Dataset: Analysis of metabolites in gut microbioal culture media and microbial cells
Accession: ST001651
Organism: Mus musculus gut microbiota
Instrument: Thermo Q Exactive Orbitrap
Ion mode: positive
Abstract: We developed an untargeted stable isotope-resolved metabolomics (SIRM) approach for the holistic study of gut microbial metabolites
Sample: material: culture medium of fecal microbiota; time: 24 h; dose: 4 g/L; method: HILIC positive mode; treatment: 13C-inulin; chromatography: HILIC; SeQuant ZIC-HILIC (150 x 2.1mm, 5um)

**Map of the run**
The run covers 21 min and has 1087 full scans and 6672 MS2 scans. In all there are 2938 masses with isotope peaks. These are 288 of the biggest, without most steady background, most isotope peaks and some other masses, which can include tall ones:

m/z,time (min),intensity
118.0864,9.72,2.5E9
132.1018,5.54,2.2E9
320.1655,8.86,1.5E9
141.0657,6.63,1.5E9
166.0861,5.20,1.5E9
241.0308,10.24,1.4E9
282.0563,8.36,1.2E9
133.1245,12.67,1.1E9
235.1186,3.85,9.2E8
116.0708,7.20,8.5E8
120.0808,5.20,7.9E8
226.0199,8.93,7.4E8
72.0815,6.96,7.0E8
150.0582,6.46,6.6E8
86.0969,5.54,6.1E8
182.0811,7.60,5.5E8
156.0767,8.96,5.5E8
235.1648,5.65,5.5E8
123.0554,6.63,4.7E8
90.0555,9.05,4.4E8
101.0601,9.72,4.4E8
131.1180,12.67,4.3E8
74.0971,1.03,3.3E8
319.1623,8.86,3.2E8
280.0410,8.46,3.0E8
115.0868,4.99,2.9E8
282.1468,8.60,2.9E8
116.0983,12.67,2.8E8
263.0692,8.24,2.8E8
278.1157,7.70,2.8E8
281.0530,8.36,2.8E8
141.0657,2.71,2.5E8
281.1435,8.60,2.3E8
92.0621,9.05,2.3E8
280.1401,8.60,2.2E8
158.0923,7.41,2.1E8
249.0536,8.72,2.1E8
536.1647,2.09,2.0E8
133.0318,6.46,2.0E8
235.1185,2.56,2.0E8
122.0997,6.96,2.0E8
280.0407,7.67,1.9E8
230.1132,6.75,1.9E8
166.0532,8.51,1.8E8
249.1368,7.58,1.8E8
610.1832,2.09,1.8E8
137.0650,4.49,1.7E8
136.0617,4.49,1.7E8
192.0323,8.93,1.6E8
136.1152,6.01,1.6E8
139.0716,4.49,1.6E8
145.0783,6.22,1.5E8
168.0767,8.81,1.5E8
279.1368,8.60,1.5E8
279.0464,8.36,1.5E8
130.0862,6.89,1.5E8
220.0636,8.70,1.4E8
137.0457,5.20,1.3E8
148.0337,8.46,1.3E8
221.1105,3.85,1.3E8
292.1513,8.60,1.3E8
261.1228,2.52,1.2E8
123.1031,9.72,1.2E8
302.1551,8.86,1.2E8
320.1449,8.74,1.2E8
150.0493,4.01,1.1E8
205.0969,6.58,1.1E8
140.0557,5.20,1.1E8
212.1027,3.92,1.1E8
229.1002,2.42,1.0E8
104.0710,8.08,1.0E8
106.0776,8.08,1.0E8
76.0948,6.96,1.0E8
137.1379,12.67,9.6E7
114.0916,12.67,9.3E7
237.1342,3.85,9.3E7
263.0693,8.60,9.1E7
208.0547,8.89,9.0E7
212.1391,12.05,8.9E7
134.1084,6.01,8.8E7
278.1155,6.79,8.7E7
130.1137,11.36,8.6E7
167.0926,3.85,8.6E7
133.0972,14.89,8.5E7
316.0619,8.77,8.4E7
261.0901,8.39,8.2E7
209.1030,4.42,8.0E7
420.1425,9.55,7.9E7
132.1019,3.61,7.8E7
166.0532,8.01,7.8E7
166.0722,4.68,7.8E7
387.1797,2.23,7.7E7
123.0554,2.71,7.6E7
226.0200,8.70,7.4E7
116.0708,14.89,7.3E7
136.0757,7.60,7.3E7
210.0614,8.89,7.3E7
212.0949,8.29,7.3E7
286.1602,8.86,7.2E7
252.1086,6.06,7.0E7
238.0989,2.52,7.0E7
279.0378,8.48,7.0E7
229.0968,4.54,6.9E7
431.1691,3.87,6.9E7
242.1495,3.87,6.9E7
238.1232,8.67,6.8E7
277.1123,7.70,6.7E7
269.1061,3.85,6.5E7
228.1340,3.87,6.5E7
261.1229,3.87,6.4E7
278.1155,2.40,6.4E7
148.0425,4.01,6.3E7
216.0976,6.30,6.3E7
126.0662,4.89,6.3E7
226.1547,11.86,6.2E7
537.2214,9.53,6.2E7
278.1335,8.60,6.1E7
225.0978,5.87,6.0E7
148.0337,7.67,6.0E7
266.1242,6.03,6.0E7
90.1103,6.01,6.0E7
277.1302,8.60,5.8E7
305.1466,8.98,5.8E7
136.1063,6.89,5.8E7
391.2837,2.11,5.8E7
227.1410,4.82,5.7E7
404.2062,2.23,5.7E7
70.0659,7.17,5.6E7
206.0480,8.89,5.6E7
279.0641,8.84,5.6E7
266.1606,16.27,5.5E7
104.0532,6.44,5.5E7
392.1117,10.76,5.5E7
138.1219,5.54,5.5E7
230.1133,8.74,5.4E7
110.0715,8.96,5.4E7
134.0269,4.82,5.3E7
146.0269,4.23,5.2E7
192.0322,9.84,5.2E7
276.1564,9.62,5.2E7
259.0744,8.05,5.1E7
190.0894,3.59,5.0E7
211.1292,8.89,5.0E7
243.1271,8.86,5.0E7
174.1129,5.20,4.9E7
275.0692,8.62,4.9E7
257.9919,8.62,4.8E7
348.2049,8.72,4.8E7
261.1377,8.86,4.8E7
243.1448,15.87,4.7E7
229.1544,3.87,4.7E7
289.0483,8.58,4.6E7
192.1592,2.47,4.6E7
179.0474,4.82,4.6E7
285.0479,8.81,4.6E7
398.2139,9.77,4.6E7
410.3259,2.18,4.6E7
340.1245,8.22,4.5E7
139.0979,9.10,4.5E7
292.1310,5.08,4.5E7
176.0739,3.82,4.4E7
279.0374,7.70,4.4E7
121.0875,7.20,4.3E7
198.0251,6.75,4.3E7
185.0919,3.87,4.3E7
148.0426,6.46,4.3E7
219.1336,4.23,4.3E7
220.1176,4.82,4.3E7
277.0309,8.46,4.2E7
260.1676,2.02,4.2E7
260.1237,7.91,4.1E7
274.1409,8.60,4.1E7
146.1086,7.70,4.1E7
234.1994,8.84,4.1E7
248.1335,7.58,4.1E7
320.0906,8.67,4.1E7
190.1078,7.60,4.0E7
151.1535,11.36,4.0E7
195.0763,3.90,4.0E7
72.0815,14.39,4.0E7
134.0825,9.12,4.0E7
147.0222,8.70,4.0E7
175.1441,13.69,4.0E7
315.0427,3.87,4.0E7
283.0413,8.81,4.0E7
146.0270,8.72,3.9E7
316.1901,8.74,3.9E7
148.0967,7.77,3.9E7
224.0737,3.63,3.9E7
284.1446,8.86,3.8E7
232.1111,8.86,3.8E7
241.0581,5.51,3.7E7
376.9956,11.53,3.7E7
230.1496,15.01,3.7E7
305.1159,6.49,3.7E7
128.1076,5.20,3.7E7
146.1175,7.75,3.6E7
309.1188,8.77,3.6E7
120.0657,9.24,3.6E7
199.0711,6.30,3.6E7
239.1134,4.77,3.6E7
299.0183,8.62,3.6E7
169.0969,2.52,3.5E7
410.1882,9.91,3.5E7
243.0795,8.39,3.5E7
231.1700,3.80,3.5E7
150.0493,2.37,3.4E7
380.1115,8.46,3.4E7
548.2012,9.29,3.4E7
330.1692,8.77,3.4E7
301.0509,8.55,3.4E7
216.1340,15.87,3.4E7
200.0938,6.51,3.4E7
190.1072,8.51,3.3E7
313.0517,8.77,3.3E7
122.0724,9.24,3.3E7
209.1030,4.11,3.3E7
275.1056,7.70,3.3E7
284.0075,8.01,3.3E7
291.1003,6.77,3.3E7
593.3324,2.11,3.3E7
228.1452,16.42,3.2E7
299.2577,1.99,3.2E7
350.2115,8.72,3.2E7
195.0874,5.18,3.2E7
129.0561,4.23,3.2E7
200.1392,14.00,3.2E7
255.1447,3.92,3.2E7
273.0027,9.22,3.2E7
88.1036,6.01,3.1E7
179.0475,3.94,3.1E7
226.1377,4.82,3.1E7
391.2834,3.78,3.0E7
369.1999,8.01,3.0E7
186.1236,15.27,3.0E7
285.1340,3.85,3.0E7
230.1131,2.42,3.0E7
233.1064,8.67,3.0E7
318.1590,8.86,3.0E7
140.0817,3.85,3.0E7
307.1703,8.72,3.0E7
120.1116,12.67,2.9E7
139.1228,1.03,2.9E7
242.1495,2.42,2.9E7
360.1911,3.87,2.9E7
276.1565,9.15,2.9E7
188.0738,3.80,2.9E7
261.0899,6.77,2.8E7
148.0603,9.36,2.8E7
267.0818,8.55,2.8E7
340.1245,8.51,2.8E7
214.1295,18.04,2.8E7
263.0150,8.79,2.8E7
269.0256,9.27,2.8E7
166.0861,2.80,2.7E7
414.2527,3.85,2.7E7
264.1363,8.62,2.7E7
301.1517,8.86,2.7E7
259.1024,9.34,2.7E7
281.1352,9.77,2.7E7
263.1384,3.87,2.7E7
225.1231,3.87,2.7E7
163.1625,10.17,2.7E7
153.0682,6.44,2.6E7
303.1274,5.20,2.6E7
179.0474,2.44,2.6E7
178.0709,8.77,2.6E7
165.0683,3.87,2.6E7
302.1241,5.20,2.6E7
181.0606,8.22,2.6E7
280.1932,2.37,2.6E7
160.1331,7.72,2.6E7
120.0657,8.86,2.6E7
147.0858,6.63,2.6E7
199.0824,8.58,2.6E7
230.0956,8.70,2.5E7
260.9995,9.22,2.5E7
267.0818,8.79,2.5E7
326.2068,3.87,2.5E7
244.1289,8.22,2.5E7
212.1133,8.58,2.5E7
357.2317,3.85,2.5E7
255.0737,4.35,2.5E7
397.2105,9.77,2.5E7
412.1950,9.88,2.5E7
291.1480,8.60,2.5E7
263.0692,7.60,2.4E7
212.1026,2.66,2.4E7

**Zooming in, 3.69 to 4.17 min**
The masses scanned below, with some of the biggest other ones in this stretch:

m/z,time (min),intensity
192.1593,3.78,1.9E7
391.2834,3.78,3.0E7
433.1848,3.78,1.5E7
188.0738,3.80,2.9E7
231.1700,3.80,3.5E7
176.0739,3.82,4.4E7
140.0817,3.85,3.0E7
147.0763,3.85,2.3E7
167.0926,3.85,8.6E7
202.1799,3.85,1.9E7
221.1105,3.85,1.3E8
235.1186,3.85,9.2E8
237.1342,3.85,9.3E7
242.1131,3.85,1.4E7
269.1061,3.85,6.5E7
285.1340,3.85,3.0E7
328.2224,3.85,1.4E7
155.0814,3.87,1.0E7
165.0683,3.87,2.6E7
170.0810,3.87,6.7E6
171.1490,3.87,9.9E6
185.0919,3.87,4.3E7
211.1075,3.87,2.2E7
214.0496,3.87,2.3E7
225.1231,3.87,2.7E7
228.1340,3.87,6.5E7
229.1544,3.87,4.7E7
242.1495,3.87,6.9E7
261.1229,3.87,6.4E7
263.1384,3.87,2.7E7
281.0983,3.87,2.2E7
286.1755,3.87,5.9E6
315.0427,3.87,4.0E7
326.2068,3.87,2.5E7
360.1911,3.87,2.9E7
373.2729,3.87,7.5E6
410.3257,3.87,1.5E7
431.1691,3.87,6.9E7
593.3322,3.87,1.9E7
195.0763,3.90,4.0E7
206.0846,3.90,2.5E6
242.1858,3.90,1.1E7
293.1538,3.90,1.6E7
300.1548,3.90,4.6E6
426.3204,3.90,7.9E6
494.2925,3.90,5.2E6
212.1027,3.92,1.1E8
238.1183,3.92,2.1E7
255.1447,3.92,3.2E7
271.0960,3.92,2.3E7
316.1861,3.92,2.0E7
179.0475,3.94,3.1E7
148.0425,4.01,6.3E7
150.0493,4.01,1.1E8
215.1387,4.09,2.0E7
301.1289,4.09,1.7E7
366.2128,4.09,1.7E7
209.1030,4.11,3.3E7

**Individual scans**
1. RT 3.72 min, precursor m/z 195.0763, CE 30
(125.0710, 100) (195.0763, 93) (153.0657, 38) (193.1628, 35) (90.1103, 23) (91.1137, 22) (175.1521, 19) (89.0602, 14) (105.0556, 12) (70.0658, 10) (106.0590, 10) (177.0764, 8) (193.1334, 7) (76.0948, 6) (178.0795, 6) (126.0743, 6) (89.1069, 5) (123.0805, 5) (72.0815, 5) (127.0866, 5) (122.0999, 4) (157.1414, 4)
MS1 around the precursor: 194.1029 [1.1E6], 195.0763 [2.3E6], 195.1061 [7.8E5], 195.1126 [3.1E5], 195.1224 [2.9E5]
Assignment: Ion formula probably C9H11N2O3+.
Annotated peaks: 195.0763: C9H11N2O3+ (precursor); 153.0657: C7H9N2O2+ (C2H2O lost); 125.0710: C6H9N2O+ (C3H2O2 lost); 123.0805: C8H11O+ (CN2O2 lost); 70.0658: C4H8N+

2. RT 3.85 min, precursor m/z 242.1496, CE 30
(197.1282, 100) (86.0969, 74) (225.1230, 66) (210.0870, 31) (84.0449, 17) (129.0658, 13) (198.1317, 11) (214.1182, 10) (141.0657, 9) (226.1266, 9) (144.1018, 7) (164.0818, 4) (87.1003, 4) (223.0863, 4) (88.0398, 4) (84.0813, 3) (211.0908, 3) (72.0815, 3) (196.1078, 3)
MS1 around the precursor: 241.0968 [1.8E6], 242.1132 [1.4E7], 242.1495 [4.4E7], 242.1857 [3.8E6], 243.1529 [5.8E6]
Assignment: Tentatively CC(C)CC1NC(=O)C(CCC(N)=O)NC1=O or a related isomer (C11H19N3O3, [M+H]+). Class: Carboxylic acids and derivatives.
Annotated peaks: 225.1230: C11H17N2O3+ (NH3 lost); 214.1182: C9H16N3O3+ (C2H4 lost); 197.1282: C10H17N2O2+ (CH3NO lost); 164.0818: C8H10N3O+; 144.1018: C7H14NO2+ (C4H6N2O lost); 141.0657: C6H9N2O2+; 129.0658: C5H9N2O2+; 86.0969: C5H12N+; 84.0449: C4H6NO+

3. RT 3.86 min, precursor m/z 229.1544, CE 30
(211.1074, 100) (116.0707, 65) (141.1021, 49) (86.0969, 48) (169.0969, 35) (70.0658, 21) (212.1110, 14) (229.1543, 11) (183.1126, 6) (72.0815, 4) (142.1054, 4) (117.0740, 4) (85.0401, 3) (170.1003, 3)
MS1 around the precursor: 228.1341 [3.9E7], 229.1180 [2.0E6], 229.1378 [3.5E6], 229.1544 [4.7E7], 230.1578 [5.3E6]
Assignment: The ion is C11H21N2O3+. Class: Carboxylic acids and derivatives.
Annotated peaks: 229.1543: C11H21N2O3+ (precursor); 183.1126: C9H15N2O2+ (C2H6O lost); 169.0969: C8H13N2O2+ (C3H8O lost); 141.1021: C7H13N2O+ (C4H8O2 lost); 116.0707: C5H10NO2+; 86.0969: C5H12N+; 72.0815: C4H10N+; 70.0658: C4H8N+

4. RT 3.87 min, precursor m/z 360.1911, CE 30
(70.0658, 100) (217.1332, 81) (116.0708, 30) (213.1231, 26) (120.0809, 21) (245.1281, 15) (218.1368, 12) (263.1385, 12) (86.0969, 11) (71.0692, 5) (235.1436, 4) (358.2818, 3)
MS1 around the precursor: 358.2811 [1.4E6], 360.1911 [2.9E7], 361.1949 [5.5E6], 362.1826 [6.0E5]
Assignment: [M+H]+ of C19H25N3O4; probably Phe-Pro-Pro, NC(Cc1ccccc1)C(=O)N1CCCC1C(=O)N1CCCC1C(=O)O or a near isomer. Class: Polypeptides.
Annotated peaks: 263.1385: C14H19N2O3+ (C5H7NO lost); 245.1281: C14H17N2O2+; 217.1332: C13H17N2O+; 213.1231: C10H17N2O3+; 120.0809: C8H10N+; 116.0708: C5H10NO2+; 86.0969: C5H12N+; 70.0658: C4H8N+

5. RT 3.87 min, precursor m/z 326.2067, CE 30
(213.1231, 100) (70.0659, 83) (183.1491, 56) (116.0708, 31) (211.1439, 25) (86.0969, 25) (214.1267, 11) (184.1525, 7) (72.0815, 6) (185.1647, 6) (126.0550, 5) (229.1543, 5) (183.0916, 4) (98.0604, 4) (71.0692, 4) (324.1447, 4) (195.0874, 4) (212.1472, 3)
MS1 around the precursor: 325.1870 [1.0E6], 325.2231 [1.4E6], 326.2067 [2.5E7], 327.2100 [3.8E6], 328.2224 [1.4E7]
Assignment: Tentatively Ile-Pro-Pro, CCC(C)C(N)C(=O)N1CCCC1C(=O)N1CCCC1C(=O)O or a related isomer (C16H27N3O4, [M+H]+). Class: Polypeptides.
Annotated peaks: 229.1543: C11H21N2O3+ (C5H7NO lost); 213.1231: C10H17N2O3+; 211.1439: C11H19N2O2+; 185.1647: C10H21N2O+; 183.1491: C10H19N2O+; 126.0550: C6H8NO2+; 116.0708: C5H10NO2+; 98.0604: C5H8NO+; 86.0969: C5H12N+; 72.0815: C4H10N+; 70.0659: C4H8N+
Possible structures for C16H27N3O4 [M+H]+ (probability): Ile-Pro-Pro, CCC(C)C(N)C(=O)N1CCCC1C(=O)N1CCCC1C(=O)O 0.42; Leu-Pro-Pro, CC(C)CC(N)C(=O)N1CCCC1C(=O)N1CCCC1C(=O)O 0.13; not listed 0.45

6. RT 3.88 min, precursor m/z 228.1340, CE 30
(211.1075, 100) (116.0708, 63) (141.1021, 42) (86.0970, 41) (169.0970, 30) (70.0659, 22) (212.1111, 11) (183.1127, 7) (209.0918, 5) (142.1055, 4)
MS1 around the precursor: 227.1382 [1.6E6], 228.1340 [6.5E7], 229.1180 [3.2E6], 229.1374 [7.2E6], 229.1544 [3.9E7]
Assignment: The ion is C10H18N3O3+. Class: Carboxylic acids and derivatives.
Annotated peaks: 211.1075: C10H15N2O3+ (NH3 lost); 183.1127: C9H15N2O2+ (CH3NO lost); 169.0970: C8H13N2O2+ (C2H5NO lost); 141.1021: C7H13N2O+ (C3H5NO2 lost); 116.0708: C5H10NO2+; 86.0970: C5H12N+; 70.0659: C4H8N+
Possible structures for C10H17N3O3 [M+H]+ (probability): CC(C)CC1NC(=O)C(CC(N)=O)NC1=O 0.16; Cordycedipeptide A, CCC(C)C1NC(=O)C(CC(N)=O)NC1=O 0.08; not listed 0.76

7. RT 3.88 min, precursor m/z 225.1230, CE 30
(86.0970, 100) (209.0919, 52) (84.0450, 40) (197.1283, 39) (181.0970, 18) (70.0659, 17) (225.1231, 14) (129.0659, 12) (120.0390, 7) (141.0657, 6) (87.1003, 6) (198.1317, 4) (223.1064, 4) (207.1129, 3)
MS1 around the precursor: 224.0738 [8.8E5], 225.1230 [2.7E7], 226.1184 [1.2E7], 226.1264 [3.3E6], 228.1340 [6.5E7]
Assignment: Comes out with scan 2, and together they fit one molecule, C11H19N3O3, as [M+H]+ there and [M+H-NH3]+ here. The ion is then C11H17N2O3+.
Annotated peaks: 225.1231: C11H17N2O3+ (precursor); 209.0919: C10H13N2O3+ (CH4 lost); 197.1283: C10H17N2O2+ (CO lost); 181.0970: C9H13N2O2+ (C2H4O lost); 141.0657: C6H9N2O2+ (C5H8O lost); 129.0659: C5H9N2O2+ (C6H8O lost); 86.0970: C5H12N+; 84.0450: C4H6NO+; 70.0659: C4H8N+

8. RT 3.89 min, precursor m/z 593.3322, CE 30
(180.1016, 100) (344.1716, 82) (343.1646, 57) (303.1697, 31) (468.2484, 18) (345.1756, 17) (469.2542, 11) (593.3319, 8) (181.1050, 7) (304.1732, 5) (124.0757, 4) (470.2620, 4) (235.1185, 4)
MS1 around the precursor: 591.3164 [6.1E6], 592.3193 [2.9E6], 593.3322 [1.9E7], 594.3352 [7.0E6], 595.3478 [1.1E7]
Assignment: Tentatively Urobilinogen, CCC1=C(C)C(Cc2[nH]c(Cc3[nH]c(CC4NC(=O)C(C)=C4CC)c(C)c3CCC(=O)O)c(CCC(=O)O)c2C)NC1=O or a related isomer (C33H44N4O6, [M+H]+). Class: Tetrapyrroles and derivatives.
Annotated peaks: 593.3319: C33H45N4O6+ (precursor); 468.2484: C26H34N3O5+; 343.1646: C19H23N2O4+; 303.1697: C17H23N2O3+; 180.1016: C10H14NO2+; 124.0757: C7H10NO+
Possible structures for C33H44N4O6 [M+H]+ (probability): Urobilinogen, CCC1=C(C)C(Cc2[nH]c(Cc3[nH]c(CC4NC(=O)C(C)=C4CC)c(C)c3CCC(=O)O)c(CCC(=O)O)c2C)NC1=O 0.37; CCC1=C(C)C(Cc2[nH]c(Cc3[nH]c(CC4NC(=O)C(CC)=C4C)c(C)c3CCC(=O)O)c(CCC(=O)O)c2C)NC1=O 0.06; not listed 0.57

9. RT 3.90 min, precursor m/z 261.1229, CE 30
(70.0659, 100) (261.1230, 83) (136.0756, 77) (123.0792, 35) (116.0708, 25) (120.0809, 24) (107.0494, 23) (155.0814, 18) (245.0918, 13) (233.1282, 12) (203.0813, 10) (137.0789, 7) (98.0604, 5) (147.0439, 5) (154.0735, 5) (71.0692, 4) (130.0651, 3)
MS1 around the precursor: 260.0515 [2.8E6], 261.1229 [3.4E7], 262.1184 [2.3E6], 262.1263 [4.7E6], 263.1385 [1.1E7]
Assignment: cyclo(tyrosyl-prolyl), O=C1NC(Cc2ccc(O)cc2)C(=O)N2CCCC12 or a close isomer (C14H16N2O3, [M+H]+). Class: Carboxylic acids and derivatives.
Annotated peaks: 261.1230: C14H17N2O3+ (precursor); 245.0918: C13H13N2O3+ (CH4 lost); 233.1282: C13H17N2O2+ (CO lost); 203.0813: C11H11N2O2+ (C3H6O lost); 155.0814: C7H11N2O2+; 147.0439: C9H7O2+; 136.0756: C8H10NO+; 120.0809: C8H10N+; 116.0708: C5H10NO2+; 107.0494: C7H7O+; 98.0604: C5H8NO+; 70.0659: C4H8N+

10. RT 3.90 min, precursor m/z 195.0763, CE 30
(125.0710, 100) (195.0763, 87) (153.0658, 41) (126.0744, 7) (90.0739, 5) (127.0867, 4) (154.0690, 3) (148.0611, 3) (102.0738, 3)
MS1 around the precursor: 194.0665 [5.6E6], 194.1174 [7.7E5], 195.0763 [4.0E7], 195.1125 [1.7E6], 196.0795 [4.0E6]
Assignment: The ion is C9H11N2O3+.
Annotated peaks: 195.0763: C9H11N2O3+ (precursor); 153.0658: C7H9N2O2+ (C2H2O lost); 125.0710: C6H9N2O+ (C3H2O2 lost)
Possible structures for C9H12N2O4 [M+H-H2O]+ (probability): O=C(O)CC1NC(=O)C2CCCN2C1=O 0.35; not listed 0.65

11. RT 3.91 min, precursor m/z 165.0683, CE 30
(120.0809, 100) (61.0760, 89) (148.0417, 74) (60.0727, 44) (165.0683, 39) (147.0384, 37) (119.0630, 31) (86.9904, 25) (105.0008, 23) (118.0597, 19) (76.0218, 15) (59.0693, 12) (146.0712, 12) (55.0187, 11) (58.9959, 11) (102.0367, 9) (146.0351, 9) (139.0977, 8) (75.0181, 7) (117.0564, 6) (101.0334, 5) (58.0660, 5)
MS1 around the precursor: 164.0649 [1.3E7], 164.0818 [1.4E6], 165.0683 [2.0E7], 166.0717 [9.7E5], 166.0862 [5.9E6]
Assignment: Ion formula probably C5H13N2O2S+. Another ion of the same compound would help confirm this.

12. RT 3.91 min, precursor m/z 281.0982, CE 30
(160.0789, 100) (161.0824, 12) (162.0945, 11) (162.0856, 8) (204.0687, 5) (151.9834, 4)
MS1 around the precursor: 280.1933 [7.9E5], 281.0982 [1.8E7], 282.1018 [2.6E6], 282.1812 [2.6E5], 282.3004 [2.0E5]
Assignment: Tentative formulas, best first: C10H21N2O3S2+ 0.82. If right, neutral C10H20N2O3S2, [M+H]+. Assuming C10H21N2O3S2+: fragments: 204.0687 C8H14NO3S+, 162.0945 C7H16NOS+, 160.0789 C7H14NOS+. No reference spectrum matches.

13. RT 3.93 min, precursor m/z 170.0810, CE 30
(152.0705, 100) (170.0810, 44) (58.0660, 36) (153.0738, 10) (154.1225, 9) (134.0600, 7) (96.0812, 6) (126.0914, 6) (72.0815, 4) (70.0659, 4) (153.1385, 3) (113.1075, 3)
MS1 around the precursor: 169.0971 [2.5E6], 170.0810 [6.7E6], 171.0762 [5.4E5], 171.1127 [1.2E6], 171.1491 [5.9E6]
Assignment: [M+H]+ of C8H11NO3; best candidate, uncertain: pyridoxine, Cc1ncc(CO)c(CO)c1O.
Annotated peaks: 170.0810: C8H12NO3+ (precursor); 152.0705: C8H10NO2+ (H2O lost); 134.0600: C8H8NO+ (2 H2O lost); 126.0914: C7H12NO+ (CO2 lost); 96.0812: C6H10N+ (C2H2O3 lost); 72.0815: C4H10N+ (C4H2O3 lost); 58.0660: C3H8N+
Possible structures for C8H11NO3 [M+H]+ (probability): pyridoxine, Cc1ncc(CO)c(CO)c1O 0.64; not listed 0.36

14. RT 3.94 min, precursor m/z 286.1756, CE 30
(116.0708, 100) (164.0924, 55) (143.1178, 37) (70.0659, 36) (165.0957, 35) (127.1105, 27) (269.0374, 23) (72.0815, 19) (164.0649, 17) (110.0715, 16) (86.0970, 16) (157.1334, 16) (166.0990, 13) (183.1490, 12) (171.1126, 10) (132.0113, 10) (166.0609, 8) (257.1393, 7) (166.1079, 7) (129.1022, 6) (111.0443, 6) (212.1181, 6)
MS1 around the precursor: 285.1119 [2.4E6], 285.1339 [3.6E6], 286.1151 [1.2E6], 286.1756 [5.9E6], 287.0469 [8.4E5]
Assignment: Likely formula C13H23N3O4 ([M+H]+, ion C13H24N3O4+).
Annotated peaks: 183.1490: C10H19N2O+; 171.1126: C8H15N2O2+; 166.1079: C6H16NO4+; 164.0924: C6H14NO4+; 157.1334: C8H17N2O+; 143.1178: C7H15N2O+; 129.1022: C6H13N2O+; 116.0708: C5H10NO2+; 111.0443: C6H7O2+; 110.0715: C5H8N3+; 86.0970: C5H12N+; 72.0815: C4H10N+; 70.0659: C4H8N+

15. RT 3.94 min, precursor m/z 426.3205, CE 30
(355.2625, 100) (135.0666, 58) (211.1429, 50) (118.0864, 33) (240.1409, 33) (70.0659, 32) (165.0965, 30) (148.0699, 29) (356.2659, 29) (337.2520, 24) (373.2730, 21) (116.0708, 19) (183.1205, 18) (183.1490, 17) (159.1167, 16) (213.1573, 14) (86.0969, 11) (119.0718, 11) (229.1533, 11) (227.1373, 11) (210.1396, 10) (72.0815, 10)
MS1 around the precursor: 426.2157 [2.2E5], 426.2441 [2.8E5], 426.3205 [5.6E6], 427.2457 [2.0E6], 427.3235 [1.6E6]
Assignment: Ion formula probably C24H44NO5+.

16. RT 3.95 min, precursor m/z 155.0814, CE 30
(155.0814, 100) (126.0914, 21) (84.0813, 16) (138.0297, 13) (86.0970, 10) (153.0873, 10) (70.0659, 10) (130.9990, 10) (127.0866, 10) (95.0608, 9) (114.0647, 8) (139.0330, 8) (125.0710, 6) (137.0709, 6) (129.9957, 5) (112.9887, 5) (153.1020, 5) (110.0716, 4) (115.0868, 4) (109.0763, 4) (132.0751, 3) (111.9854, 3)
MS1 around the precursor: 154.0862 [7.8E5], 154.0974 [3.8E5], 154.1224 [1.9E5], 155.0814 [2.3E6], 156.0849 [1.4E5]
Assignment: Appears at about the same time as scan 9, which has this ion among its fragments, so it may be a piece formed before the scan. From this scan alone: Likely formula C7H10N2O2 ([M+H]+, ion C7H11N2O2+).

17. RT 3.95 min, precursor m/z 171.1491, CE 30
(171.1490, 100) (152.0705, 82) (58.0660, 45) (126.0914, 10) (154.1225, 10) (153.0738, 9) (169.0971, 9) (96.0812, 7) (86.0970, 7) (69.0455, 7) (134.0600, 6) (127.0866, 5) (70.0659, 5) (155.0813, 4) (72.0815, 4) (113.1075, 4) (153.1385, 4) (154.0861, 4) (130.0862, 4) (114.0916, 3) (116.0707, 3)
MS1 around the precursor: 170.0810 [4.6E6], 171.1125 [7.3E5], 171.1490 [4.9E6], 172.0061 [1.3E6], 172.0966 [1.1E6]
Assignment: Ion formula probably C9H19N2O+.

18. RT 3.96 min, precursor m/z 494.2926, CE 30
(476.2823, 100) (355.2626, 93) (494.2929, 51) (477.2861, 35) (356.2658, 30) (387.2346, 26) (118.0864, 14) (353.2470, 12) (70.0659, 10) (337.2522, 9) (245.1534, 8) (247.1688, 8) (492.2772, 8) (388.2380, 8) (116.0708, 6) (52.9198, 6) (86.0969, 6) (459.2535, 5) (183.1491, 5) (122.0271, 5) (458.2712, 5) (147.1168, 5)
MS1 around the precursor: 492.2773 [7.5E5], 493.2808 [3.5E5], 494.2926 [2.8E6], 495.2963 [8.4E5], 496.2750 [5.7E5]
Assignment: Mass differences fit H2O to 476.2823. Fragments with one fitting formula: 118.0864 C5H12NO2+, 116.0708 C5H10NO2+, 86.0969 C5H12N+, 70.0659 C4H8N+. No formula scored well. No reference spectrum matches.

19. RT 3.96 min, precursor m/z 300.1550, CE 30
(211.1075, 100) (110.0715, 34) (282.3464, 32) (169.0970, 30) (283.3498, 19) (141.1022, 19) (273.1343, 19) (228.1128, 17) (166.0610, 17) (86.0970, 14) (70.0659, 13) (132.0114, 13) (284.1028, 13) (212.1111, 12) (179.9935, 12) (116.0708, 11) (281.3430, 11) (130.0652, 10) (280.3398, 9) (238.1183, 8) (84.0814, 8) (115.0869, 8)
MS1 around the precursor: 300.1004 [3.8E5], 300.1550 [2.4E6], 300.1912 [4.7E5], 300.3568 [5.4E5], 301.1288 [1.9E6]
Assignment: Ion formula probably C13H22N3O5+. Another ion of the same compound would help confirm this.
Annotated peaks: 238.1183: C11H16N3O3+ (C2H6O2 lost); 228.1128: C13H14N3O+; 211.1075: C10H15N2O3+ (C3H7NO2 lost); 169.0970: C8H13N2O2+; 166.0610: C7H8N3O2+; 141.1022: C7H13N2O+; 130.0652: C9H8N+; 116.0708: C5H10NO2+; 115.0869: C5H11N2O+; 110.0715: C5H8N3+; 86.0970: C5H12N+; 84.0814: C5H10N+; 70.0659: C4H8N+

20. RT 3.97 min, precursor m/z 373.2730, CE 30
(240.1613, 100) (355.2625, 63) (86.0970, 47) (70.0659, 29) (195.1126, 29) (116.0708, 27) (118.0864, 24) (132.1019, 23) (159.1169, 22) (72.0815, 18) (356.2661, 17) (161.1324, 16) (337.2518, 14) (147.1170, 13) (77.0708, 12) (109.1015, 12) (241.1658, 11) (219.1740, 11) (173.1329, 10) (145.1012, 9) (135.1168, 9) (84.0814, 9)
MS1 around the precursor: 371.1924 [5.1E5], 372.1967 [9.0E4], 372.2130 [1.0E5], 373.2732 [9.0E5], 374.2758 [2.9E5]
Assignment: Mass differences fit H2O to 355.2625, 2 H2O to 337.2518. Fragments with one fitting formula: 173.1329 C13H17+, 161.1324 C12H17+, 159.1169 C12H15+, 147.1170 C11H15+, 145.1012 C11H13+, 135.1168 C10H15+, 118.0864 C5H12NO2+, 116.0708 C5H10NO2+, 109.1015 C8H13+, 86.0970 C5H12N+, 84.0814 C5H10N+, 77.0708 C2H9N2O+, 72.0815 C4H10N+, 70.0659 C4H8N+. Commonly read as 86.0970 (leucine or isoleucine immonium), 70.0659 (proline immonium), though other structures fit. No formula scored well. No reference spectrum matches.

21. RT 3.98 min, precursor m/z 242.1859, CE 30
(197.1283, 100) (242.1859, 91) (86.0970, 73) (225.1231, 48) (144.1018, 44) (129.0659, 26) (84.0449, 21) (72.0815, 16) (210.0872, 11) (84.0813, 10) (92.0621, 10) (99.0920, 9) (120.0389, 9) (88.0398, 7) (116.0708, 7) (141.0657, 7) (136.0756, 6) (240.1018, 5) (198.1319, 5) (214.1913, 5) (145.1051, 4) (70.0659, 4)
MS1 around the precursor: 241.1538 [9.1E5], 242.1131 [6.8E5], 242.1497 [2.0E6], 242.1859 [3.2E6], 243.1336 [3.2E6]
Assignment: Ion formula probably C12H24N3O2+. This spectrum alone may not be enough to confirm it. The spectrum may be mixed.
Annotated peaks: 242.1859: C12H24N3O2+ (precursor); 214.1913: C11H24N3O+ (CO lost); 197.1283: C10H17N2O2+ (C2H7N lost); 144.1018: C7H14NO2+ (C5H10N2 lost); 141.0657: C6H9N2O2+; 129.0659: C5H9N2O2+; 116.0708: C5H10NO2+; 99.0920: C5H11N2+; 88.0398: C3H6NO2+; 86.0970: C5H12N+; 84.0813: C5H10N+; 84.0449: C4H6NO+; 72.0815: C4H10N+; 70.0659: C4H8N+

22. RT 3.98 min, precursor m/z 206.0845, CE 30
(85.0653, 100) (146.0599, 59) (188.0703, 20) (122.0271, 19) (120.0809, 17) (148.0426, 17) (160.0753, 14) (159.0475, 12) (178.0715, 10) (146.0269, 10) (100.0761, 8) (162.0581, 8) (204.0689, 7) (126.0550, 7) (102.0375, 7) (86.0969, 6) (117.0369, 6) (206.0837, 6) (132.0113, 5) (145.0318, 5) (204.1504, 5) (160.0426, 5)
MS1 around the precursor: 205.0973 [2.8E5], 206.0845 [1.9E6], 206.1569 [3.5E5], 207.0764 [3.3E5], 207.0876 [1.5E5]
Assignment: [M+H]+ of C8H15NO3S; best candidate, uncertain: CC(=O)CC(C)NC(CS)C(=O)O. Class: Carboxylic acids and derivatives.
Annotated peaks: 206.0837: C8H16NO3S+ (precursor); 162.0581: C6H12NO2S+ (C2H4O lost); 160.0426: C6H10NO2S+ (C2H6O lost); 159.0475: C7H11O2S+ (CH5NO lost); 148.0426: C5H10NO2S+ (C3H6O lost); 146.0269: C5H8NO2S+ (C3H8O lost); 145.0318: C6H9O2S+ (C2H7NO lost); 132.0113: C4H6NO2S+ (C4H10O lost); 126.0550: C6H8NO2+; 122.0271: C3H8NO2S+ (C5H8O lost); 120.0809: C8H10N+; 117.0369: C5H9OS+ (C3H7NO2 lost); 102.0375: C4H8NS+; 100.0761: C5H10NO+; 86.0969: C5H12N+; 85.0653: C5H9O+
Possible structures for C8H15NO3S [M+H]+ (probability): CC(=O)CC(C)NC(CS)C(=O)O 0.55; not listed 0.45

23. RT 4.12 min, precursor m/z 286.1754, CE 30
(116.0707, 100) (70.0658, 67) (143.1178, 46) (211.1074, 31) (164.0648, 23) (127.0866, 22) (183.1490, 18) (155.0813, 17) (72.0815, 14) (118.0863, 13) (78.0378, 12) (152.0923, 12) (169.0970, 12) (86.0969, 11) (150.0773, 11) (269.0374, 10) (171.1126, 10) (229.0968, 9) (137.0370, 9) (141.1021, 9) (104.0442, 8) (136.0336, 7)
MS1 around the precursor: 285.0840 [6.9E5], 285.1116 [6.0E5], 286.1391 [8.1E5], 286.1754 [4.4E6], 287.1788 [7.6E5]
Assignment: Likely formula C13H23N3O4 ([M+H]+, ion C13H24N3O4+).
Annotated peaks: 211.1074: C10H15N2O3+ (C3H9NO lost); 183.1490: C10H19N2O+; 171.1126: C8H15N2O2+; 169.0970: C8H13N2O2+; 155.0813: C7H11N2O2+; 152.0923: C5H14NO4+; 150.0773: C5H12NO4+; 143.1178: C7H15N2O+; 141.1021: C7H13N2O+; 127.0866: C6H11N2O+; 118.0863: C5H12NO2+; 116.0707: C5H10NO2+; 86.0969: C5H12N+; 72.0815: C4H10N+; 70.0658: C4H8N+

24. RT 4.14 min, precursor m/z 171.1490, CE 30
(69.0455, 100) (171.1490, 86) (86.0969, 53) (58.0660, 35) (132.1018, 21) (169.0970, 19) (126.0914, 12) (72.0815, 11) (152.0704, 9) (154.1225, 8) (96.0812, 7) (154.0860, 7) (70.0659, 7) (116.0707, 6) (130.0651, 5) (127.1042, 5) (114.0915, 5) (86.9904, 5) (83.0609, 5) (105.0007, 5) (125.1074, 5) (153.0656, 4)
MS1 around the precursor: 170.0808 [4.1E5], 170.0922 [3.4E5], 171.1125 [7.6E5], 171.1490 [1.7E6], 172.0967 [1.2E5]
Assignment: The ion is C9H19N2O+.
Annotated peaks: 171.1490: C9H19N2O+ (precursor); 154.1225: C9H16NO+ (NH3 lost); 126.0914: C7H12NO+ (C2H7N lost); 125.1074: C7H13N2+ (C2H6O lost); 114.0915: C6H12NO+ (C3H7N lost); 96.0812: C6H10N+ (C3H9NO lost); 86.0969: C5H12N+ (C4H7NO lost); 83.0609: C4H7N2+ (C5H12O lost); 72.0815: C4H10N+ (C5H9NO lost); 70.0659: C4H8N+; 69.0455: C3H5N2+; 58.0660: C3H8N+

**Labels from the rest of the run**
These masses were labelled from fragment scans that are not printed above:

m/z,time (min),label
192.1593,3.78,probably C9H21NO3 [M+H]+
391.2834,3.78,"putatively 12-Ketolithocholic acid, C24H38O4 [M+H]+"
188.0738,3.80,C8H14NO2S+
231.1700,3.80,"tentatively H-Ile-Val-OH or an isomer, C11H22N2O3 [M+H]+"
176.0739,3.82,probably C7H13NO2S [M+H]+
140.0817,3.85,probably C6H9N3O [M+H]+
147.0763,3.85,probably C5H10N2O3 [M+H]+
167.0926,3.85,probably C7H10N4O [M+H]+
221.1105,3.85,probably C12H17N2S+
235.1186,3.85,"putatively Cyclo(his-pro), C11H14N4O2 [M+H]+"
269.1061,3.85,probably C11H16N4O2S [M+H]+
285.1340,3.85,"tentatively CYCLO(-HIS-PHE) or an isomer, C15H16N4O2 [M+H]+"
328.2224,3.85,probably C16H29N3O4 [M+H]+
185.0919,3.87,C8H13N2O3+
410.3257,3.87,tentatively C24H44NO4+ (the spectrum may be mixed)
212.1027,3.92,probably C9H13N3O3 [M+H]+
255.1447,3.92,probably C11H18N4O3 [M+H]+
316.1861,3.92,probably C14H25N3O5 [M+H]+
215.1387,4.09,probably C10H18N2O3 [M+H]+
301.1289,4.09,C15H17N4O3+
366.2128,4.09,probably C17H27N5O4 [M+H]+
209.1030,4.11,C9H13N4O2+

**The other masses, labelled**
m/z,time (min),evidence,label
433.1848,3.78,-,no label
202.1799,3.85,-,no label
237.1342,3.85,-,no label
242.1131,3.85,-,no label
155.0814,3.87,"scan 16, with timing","C7H11N2O2+, probably an in-source fragment of the molecule that gives 261.1229 (cyclo(tyrosyl-prolyl) or an isomer)"
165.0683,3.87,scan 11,tentatively C5H13N2O2S+
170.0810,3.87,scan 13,"tentatively pyridoxine, C8H11NO3 [M+H]+"
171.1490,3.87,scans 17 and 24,tentatively C9H19N2O+
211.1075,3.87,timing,probably an in-source fragment of the molecule that gives 228.1340 (C10H18N3O3+)
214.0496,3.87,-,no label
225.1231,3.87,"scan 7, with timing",probably [M+H-NH3]+ of the molecule that gives 242.1495 (tentatively CC(C)CC1NC(=O)C(CCC(N)=O)NC1=O or an isomer)
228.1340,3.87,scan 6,C10H18N3O3+
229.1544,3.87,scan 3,C11H21N2O3+
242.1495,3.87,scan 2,"tentatively CC(C)CC1NC(=O)C(CCC(N)=O)NC1=O or an isomer, C11H19N3O3 [M+H]+"
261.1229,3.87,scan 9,"cyclo(tyrosyl-prolyl) or an isomer, C14H16N2O3 [M+H]+"
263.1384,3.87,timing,probably an in-source fragment of the molecule that gives 360.1911 (likely Phe-Pro-Pro or an isomer)
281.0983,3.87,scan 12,no label
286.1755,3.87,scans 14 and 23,probably C13H23N3O4 [M+H]+
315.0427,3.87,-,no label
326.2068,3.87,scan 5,"tentatively Ile-Pro-Pro or an isomer, C16H27N3O4 [M+H]+"
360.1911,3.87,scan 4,"likely Phe-Pro-Pro or an isomer, C19H25N3O4 [M+H]+"
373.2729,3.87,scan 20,no label
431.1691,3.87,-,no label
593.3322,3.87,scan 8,"tentatively Urobilinogen or an isomer, C33H44N4O6 [M+H]+"
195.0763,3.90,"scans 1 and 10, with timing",probably [M+H-NH3]+ of the molecule that gives 212.1027 (C9H13N3O3)
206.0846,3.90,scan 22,"tentatively CC(=O)CC(C)NC(CS)C(=O)O, C8H15NO3S [M+H]+"
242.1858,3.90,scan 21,tentatively C12H24N3O2+ (the spectrum may be mixed)
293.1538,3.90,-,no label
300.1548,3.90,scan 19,tentatively C13H22N3O5+
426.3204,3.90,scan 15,tentatively C24H44NO5+
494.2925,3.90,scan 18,no label
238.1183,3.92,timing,probably [M+H-NH3]+ of the molecule that gives 255.1447 (C11H18N4O3)
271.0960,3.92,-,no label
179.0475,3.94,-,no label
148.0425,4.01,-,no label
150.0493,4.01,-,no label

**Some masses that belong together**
- At 3.87 min, 2 masses probably come from one molecule, cyclo(tyrosyl-prolyl) or an isomer (C14H16N2O3): 261.1229 [M+H]+ and 155.0814 fragment.
- At 3.87 min, 2 masses probably come from one molecule, likely Phe-Pro-Pro or an isomer (C19H25N3O4): 360.1911 [M+H]+ and 263.1384 fragment.
- At 3.87 min, 2 masses probably come from one molecule, tentatively CC(C)CC1NC(=O)C(CCC(N)=O)NC1=O or an isomer (C11H19N3O3): 242.1495 [M+H]+ and 225.1231 [M+H-NH3]+.
- At 3.92 min, 2 masses probably come from one molecule, C9H13N3O3: 212.1027 [M+H]+ and 195.0763 [M+H-NH3]+.
- At 3.92 min, 2 masses probably come from one molecule, C11H18N4O3: 255.1447 [M+H]+ and 238.1183 [M+H-NH3]+.